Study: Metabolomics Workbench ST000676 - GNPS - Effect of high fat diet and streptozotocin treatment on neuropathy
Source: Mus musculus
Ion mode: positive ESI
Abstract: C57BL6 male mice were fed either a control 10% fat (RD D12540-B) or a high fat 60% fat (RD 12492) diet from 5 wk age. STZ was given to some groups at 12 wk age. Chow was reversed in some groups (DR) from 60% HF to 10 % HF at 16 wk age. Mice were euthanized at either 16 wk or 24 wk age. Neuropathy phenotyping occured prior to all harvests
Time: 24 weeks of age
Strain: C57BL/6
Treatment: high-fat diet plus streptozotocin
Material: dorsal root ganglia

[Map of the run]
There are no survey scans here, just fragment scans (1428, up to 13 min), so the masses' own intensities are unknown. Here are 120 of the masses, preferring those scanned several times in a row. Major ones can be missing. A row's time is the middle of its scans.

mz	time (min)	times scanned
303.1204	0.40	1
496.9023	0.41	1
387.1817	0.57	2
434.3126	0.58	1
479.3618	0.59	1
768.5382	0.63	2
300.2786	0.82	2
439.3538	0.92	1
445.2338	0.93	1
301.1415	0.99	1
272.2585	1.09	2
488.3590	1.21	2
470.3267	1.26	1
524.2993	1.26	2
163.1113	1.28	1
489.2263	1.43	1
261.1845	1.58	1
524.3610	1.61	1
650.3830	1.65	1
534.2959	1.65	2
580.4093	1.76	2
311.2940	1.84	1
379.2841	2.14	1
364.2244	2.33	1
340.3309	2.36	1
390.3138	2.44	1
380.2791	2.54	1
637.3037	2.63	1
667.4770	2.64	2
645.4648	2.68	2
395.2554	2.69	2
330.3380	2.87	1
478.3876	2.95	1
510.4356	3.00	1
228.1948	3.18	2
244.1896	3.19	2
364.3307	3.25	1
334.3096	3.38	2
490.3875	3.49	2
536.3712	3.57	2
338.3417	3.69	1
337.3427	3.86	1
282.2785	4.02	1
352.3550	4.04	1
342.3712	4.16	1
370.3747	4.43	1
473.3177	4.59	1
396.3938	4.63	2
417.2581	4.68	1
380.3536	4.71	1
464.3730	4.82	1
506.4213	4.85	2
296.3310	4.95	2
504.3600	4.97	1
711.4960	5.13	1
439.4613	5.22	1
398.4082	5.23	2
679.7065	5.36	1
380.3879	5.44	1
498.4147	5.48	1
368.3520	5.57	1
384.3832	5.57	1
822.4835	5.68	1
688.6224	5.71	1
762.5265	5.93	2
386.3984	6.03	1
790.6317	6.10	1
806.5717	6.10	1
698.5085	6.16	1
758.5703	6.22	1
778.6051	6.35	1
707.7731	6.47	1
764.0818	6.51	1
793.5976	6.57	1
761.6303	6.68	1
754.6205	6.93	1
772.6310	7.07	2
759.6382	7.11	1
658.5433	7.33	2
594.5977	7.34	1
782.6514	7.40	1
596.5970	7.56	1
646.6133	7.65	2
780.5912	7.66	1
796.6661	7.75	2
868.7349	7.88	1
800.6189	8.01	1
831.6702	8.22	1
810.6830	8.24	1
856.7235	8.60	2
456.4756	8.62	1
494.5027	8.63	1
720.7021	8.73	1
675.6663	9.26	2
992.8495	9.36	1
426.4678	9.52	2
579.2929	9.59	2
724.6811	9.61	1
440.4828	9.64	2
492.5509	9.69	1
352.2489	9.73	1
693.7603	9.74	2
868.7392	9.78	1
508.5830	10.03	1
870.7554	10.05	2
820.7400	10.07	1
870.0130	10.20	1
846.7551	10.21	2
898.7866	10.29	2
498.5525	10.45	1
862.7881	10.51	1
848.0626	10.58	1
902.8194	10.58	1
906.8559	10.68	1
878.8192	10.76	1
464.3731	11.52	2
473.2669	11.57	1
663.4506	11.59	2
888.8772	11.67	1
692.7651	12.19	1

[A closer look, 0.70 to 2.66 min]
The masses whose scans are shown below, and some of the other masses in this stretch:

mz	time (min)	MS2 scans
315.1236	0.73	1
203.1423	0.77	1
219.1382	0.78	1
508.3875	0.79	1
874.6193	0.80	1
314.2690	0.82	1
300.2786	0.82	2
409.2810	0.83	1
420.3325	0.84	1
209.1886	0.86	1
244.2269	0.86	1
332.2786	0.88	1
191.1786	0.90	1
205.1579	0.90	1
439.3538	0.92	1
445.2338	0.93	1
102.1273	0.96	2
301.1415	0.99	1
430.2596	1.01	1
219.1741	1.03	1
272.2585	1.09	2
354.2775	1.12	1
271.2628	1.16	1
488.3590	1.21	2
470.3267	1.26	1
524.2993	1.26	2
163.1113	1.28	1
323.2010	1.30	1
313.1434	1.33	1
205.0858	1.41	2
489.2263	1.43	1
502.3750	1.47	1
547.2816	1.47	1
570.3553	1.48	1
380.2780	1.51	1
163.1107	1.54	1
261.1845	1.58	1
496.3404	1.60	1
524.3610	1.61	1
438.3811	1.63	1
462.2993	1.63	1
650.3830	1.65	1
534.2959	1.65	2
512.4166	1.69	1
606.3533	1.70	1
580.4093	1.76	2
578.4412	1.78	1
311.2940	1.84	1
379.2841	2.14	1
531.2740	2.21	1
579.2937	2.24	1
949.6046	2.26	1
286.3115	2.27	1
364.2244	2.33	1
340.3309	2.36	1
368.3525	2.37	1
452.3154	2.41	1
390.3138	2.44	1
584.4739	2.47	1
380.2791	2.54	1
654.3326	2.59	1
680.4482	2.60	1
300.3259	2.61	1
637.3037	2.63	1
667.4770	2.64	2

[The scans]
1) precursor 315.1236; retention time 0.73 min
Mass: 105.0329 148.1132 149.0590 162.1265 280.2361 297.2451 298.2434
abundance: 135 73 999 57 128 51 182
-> Tentatively Diethylene glycol dibenzoate, O=C(OCCOCCOC(=O)c1ccccc1)c1ccccc1 (C18H18O5, [M+H]+). This scan alone may not settle the call.
Assigned peaks: m/z 149.0590 C9H9O2+; m/z 105.0329 C7H5O+
Chance of each structure for C18H18O5 [M+H]+: Diethylene glycol dibenzoate, O=C(OCCOCCOC(=O)c1ccccc1)c1ccccc1 (0.53); something else (0.47)

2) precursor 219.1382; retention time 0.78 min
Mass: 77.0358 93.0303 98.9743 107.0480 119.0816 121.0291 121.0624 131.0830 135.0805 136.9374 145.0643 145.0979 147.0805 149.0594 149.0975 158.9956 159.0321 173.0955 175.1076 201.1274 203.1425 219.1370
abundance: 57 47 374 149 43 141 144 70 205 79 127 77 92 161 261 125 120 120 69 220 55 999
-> Ion formula probably C14H19O2+. This scan alone may not settle the call.

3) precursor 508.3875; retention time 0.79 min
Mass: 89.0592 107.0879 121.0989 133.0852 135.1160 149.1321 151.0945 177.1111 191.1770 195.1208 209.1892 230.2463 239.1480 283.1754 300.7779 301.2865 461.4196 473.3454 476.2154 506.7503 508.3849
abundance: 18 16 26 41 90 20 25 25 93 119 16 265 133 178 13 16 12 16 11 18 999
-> Fragments with one fitting formula: 149.1321 C11H17+, 135.1160 C10H15+, 89.0592 C4H9O2+. Candidate ion formulas, none certain: C26H54NO8+ 0.09.

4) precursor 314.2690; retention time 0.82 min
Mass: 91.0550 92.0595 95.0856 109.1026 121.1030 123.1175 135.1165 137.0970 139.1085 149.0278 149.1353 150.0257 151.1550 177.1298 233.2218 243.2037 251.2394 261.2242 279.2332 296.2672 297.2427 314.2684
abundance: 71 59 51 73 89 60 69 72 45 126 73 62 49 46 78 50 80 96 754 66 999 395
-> Losses from the precursor: NH3 to 297.2427. Fragments with one fitting formula: 123.1175 C9H15+, 95.0856 C7H11+, 91.0550 C7H7+.

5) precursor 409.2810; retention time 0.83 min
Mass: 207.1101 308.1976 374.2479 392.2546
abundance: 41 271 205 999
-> Ion formula probably C21H37N4O4+.
Assigned peaks: m/z 392.2546 C21H34N3O4+ (loss of NH3); m/z 308.1976 C16H26N3O3+
Chance of each structure for C21H33N3O4 [M+NH4]+: CC(C)(C)C(=O)Nc1cc(NC(=O)C(C)(C)C)c(O)c(NC(=O)C(C)(C)C)c1 (in silico) (0.17); something else (0.83)

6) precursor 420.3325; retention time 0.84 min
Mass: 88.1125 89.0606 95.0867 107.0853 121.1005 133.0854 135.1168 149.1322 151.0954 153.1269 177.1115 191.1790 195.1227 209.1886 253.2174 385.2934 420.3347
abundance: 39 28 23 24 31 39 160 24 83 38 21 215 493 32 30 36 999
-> Candidate ion formulas, none certain: C22H46NO6+ 0.89. If C22H46NO6+: peaks explained: 385.2934 C22H41O5+, 209.1886 C14H25O+, 195.1227 C8H19O5+, 191.1790 C14H23+, 153.1269 C10H17O+, 151.0954 C6H15O4+, 149.1322 C11H17+, 135.1168 C10H15+, 121.1005 C9H13+, 107.0853 C8H11+.

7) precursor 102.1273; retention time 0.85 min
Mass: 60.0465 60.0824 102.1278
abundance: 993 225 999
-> Ion formula probably C6H16N+.

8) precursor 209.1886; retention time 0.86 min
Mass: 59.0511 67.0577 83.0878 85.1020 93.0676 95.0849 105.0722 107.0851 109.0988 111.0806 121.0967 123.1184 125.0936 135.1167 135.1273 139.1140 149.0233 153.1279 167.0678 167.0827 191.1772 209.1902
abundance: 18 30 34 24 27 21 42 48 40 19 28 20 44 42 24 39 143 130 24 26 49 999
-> Losses from the precursor: H2O to 191.1772. Fragments with one fitting formula: 153.1279 C10H17O+, 135.1167 C10H15+, 111.0806 C7H11O+, 107.0851 C8H11+, 95.0849 C7H11+.

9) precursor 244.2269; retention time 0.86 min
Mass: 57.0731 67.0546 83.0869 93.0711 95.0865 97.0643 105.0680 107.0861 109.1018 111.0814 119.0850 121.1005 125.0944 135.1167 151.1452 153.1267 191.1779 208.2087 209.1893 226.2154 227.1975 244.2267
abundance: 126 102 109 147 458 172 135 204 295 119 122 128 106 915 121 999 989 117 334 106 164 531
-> Ion formula probably C14H30NO2+. This scan alone may not settle the call.

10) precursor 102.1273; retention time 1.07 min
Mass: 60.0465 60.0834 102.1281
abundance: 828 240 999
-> Ion formula probably C6H16N+.

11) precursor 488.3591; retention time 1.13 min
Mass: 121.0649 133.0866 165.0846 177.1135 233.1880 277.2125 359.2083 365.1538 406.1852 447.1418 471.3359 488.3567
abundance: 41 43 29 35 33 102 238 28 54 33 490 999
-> The ion is C26H50NO7+. This scan alone may not settle the call.

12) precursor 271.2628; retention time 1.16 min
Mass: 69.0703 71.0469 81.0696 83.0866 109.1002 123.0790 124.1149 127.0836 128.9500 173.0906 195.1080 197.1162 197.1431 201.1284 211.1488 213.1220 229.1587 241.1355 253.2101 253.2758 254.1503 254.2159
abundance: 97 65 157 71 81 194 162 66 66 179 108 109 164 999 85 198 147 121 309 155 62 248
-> Fragments with one fitting formula: 69.0703 C5H9+.

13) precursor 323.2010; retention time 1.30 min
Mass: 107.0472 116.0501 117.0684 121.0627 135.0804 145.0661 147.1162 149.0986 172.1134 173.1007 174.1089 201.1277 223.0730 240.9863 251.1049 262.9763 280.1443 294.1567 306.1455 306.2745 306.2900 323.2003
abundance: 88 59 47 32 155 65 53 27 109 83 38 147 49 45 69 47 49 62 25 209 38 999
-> Ion formula probably C22H27O2+.

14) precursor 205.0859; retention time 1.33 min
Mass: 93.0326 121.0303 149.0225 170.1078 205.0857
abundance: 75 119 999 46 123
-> Likely Monobutyl phthalate, CCCCOC(=O)c1ccccc1C(=O)O or a close isomer (C12H14O4, [M+H-H2O]+). Likely class: Benzene and substituted derivatives.
Assigned peaks: m/z 205.0857 C12H13O3+ (precursor); m/z 149.0225 C8H5O3+ (loss of C4H8); m/z 93.0326 C6H5O+
Chance of each structure for C12H14O4 [M+H-H2O]+: Monobutyl phthalate, CCCCOC(=O)c1ccccc1C(=O)O (0.38); something else (0.62)

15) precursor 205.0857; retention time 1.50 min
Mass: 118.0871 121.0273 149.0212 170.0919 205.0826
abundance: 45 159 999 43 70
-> The ion is C12H13O3+. This scan alone may not settle the call. Much of the strong signal is not assigned to this ion.

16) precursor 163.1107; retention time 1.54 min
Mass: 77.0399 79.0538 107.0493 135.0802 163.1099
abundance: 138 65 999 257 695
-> Losses from the precursor: C2H4 to 135.0802. Fragments with one fitting formula: 107.0493 C7H7O+, 79.0538 C6H7+.

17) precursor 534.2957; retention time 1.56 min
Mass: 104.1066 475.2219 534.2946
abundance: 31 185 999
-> Tentatively the lipid LPC 16:0 (C24H50NO7P, [M+K]+).
Assigned peaks: m/z 534.2946 C24H50KNO7P+ (precursor); m/z 475.2219 C21H41KO7P+ (loss of C3H9N); m/z 104.1066 C5H14NO+

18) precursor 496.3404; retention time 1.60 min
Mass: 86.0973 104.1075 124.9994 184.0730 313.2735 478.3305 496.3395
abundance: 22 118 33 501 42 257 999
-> Elutes with scan 17, and together they fit one molecule, C24H50NO7P, as [M+K]+ there and [M+H]+ here. Fragments are those of a lysophosphatidylcholine. Mass fits LPC 16:0, C24H50NO7P, as [M+H]+.
Assigned peaks: m/z 496.3395 C24H51NO7P+ (precursor); m/z 478.3305 C24H49NO6P+ (loss of H2O); m/z 313.2735 C19H37O3+; m/z 184.0730 C5H15NO4P+; m/z 124.9994 C2H6O4P+; m/z 104.1075 C5H14NO+; m/z 86.0973 C5H12N+

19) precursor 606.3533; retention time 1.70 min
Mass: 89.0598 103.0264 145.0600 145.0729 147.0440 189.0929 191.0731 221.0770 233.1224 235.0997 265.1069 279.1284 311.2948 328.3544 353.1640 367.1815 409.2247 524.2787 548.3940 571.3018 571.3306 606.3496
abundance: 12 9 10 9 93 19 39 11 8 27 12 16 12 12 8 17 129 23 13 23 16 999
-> Fragments with one fitting formula: 145.0600 C5H9N2O3+, 89.0598 C4H9O2+.

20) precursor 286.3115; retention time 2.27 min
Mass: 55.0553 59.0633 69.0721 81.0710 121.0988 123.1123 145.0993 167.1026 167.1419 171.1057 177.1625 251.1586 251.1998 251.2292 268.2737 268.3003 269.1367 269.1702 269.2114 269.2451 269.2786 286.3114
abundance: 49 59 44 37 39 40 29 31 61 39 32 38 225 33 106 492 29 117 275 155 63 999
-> C18H40NO+; most likely C18H39NO as [M+H]+. No structure assigned.

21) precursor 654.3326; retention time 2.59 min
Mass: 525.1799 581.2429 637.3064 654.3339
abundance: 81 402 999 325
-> Tentatively CC(C)(C)c1ccc(OP2(=O)OCC3(CO2)COP(=O)(Oc2ccc(C(C)(C)C)cc2C(C)(C)C)OC3)c(C(C)(C)C)c1 (C33H50O8P2, [M+NH4]+).
Assigned peaks: m/z 654.3339 C33H54NO8P2+ (precursor); m/z 637.3064 C33H51O8P2+ (loss of NH3); m/z 581.2429 C29H43O8P2+ (loss of C4H11N); m/z 525.1799 C25H35O8P2+
Chance of each structure for C33H50O8P2 [M+NH4]+: CC(C)(C)c1ccc(OP2(=O)OCC3(CO2)COP(=O)(Oc2ccc(C(C)(C)C)cc2C(C)(C)C)OC3)c(C(C)(C)C)c1 (0.63); something else (0.37)

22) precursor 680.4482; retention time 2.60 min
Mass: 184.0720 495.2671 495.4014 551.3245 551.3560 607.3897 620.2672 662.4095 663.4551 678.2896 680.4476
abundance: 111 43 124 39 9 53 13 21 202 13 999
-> Ion formula probably C34H67NO10P+. This scan alone may not settle the call.

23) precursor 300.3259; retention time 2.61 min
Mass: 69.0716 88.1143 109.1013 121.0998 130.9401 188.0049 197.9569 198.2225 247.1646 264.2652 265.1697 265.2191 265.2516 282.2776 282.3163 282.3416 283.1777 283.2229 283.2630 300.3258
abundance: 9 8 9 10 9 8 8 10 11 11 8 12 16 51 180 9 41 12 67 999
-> C19H42NO+; most likely C19H41NO as [M+H]+. No structure assigned.
Assigned peaks: m/z 300.3258 C19H42NO+ (precursor); m/z 282.3163 C19H40N+ (loss of H2O); m/z 198.2225 C13H28N+; m/z 109.1013 C8H13+
Chance of each structure for C19H41NO [M+H]+: 18-(methylamino)octadecan-7-ol, CCCCCCC(O)CCCCCCCCCCCNC (0.12); 1-aminononadecan-2-ol, CCCCCCCCCCCCCCCCCC(O)CN (0.03); something else (0.85)

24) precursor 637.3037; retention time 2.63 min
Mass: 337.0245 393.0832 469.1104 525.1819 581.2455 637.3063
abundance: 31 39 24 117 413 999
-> Elutes with scan 21, and together they fit one molecule, C33H50O8P2, as [M+NH4]+ there and [M+H]+ here. The ion is then C33H51O8P2+.
Assigned peaks: m/z 637.3063 C33H51O8P2+ (precursor); m/z 581.2455 C29H43O8P2+ (loss of C4H8); m/z 525.1819 C25H35O8P2+

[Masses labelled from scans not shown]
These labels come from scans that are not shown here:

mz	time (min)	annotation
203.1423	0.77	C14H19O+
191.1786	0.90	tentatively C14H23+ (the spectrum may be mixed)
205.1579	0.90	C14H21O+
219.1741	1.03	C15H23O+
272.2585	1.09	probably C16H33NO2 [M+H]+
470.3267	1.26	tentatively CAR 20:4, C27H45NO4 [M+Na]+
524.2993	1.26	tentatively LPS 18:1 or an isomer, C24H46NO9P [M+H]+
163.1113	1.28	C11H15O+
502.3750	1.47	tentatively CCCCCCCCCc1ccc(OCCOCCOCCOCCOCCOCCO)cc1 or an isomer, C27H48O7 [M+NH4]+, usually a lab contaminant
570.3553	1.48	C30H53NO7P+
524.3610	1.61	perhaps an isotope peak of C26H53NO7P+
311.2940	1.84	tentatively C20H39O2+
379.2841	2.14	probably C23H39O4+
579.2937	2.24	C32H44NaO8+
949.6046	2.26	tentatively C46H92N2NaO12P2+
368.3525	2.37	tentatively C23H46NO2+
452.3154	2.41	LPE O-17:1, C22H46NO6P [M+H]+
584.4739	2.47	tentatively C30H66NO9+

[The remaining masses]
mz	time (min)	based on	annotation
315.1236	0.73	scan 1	tentatively Diethylene glycol dibenzoate, C18H18O5 [M+H]+, usually a lab contaminant
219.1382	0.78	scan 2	tentatively C14H19O2+
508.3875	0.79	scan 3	unassigned
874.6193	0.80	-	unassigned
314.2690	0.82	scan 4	unassigned
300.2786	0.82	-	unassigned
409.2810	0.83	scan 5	tentatively C21H37N4O4+
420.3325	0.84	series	probably an ethoxylated polymer, in a series with steps of C2H4O
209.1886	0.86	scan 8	unassigned
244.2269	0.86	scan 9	tentatively C14H30NO2+, in a PEG-type series, so probably a contaminant
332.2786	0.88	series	probably an ethoxylated polymer, in a series with steps of C2H4O
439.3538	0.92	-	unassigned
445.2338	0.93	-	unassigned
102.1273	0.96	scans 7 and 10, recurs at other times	tentatively C6H16N+ (perhaps background, or a peak's tail)
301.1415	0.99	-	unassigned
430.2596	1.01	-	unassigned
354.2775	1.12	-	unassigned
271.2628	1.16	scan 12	unassigned
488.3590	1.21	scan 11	probably C26H50NO7+
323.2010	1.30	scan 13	tentatively C22H27O2+
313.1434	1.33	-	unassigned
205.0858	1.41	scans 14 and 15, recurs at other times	likely Monobutyl phthalate or an isomer, C12H14O4 [M+H-H2O]+, usually a lab contaminant (perhaps background, or a peak's tail)
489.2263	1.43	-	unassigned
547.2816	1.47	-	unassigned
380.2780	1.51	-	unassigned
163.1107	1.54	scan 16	unassigned
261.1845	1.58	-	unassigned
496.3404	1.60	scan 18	LPC 16:0, C24H50NO7P [M+H]+
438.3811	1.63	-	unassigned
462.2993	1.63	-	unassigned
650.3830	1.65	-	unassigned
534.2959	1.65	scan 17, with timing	probably [M+K]+ of the molecule that gives 496.3404 (LPC 16:0)
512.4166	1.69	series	probably an ethoxylated polymer, in a series with steps of C2H4O
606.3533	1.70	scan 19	unassigned
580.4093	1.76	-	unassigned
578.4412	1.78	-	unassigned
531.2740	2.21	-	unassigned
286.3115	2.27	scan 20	probably C18H39NO [M+H]+
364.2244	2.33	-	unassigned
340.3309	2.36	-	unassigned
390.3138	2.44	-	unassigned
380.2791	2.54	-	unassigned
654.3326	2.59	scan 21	tentatively CC(C)(C)c1ccc(OP2(=O)OCC3(CO2)COP(=O)(Oc2ccc(C(C)(C)C)cc2C(C)(C)C)OC3)c(C(C)(C)C)c1, C33H50O8P2 [M+NH4]+, usually a lab contaminant
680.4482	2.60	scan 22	tentatively C34H67NO10P+
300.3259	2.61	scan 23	probably C19H41NO [M+H]+
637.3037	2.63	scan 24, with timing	probably [M+H]+ of the molecule that gives 654.3326 (C33H50O8P2), usually a lab contaminant
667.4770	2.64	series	probably an ethoxylated polymer, in a series with steps of C2H4O

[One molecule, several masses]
- At 1.60 min, 2 masses probably come from one molecule, LPC 16:0 (C24H50NO7P): 496.3404 [M+H]+ and 534.2959 [M+K]+.
- At 2.59 min, 2 masses probably come from one molecule, tentatively CC(C)(C)c1ccc(OP2(=O)OCC3(CO2)COP(=O)(Oc2ccc(C(C)(C)C)cc2C(C)(C)C)OC3)c(C(C)(C)C)c1 (C33H50O8P2), usually a lab contaminant: 654.3326 [M+NH4]+ and 637.3037 [M+H]+.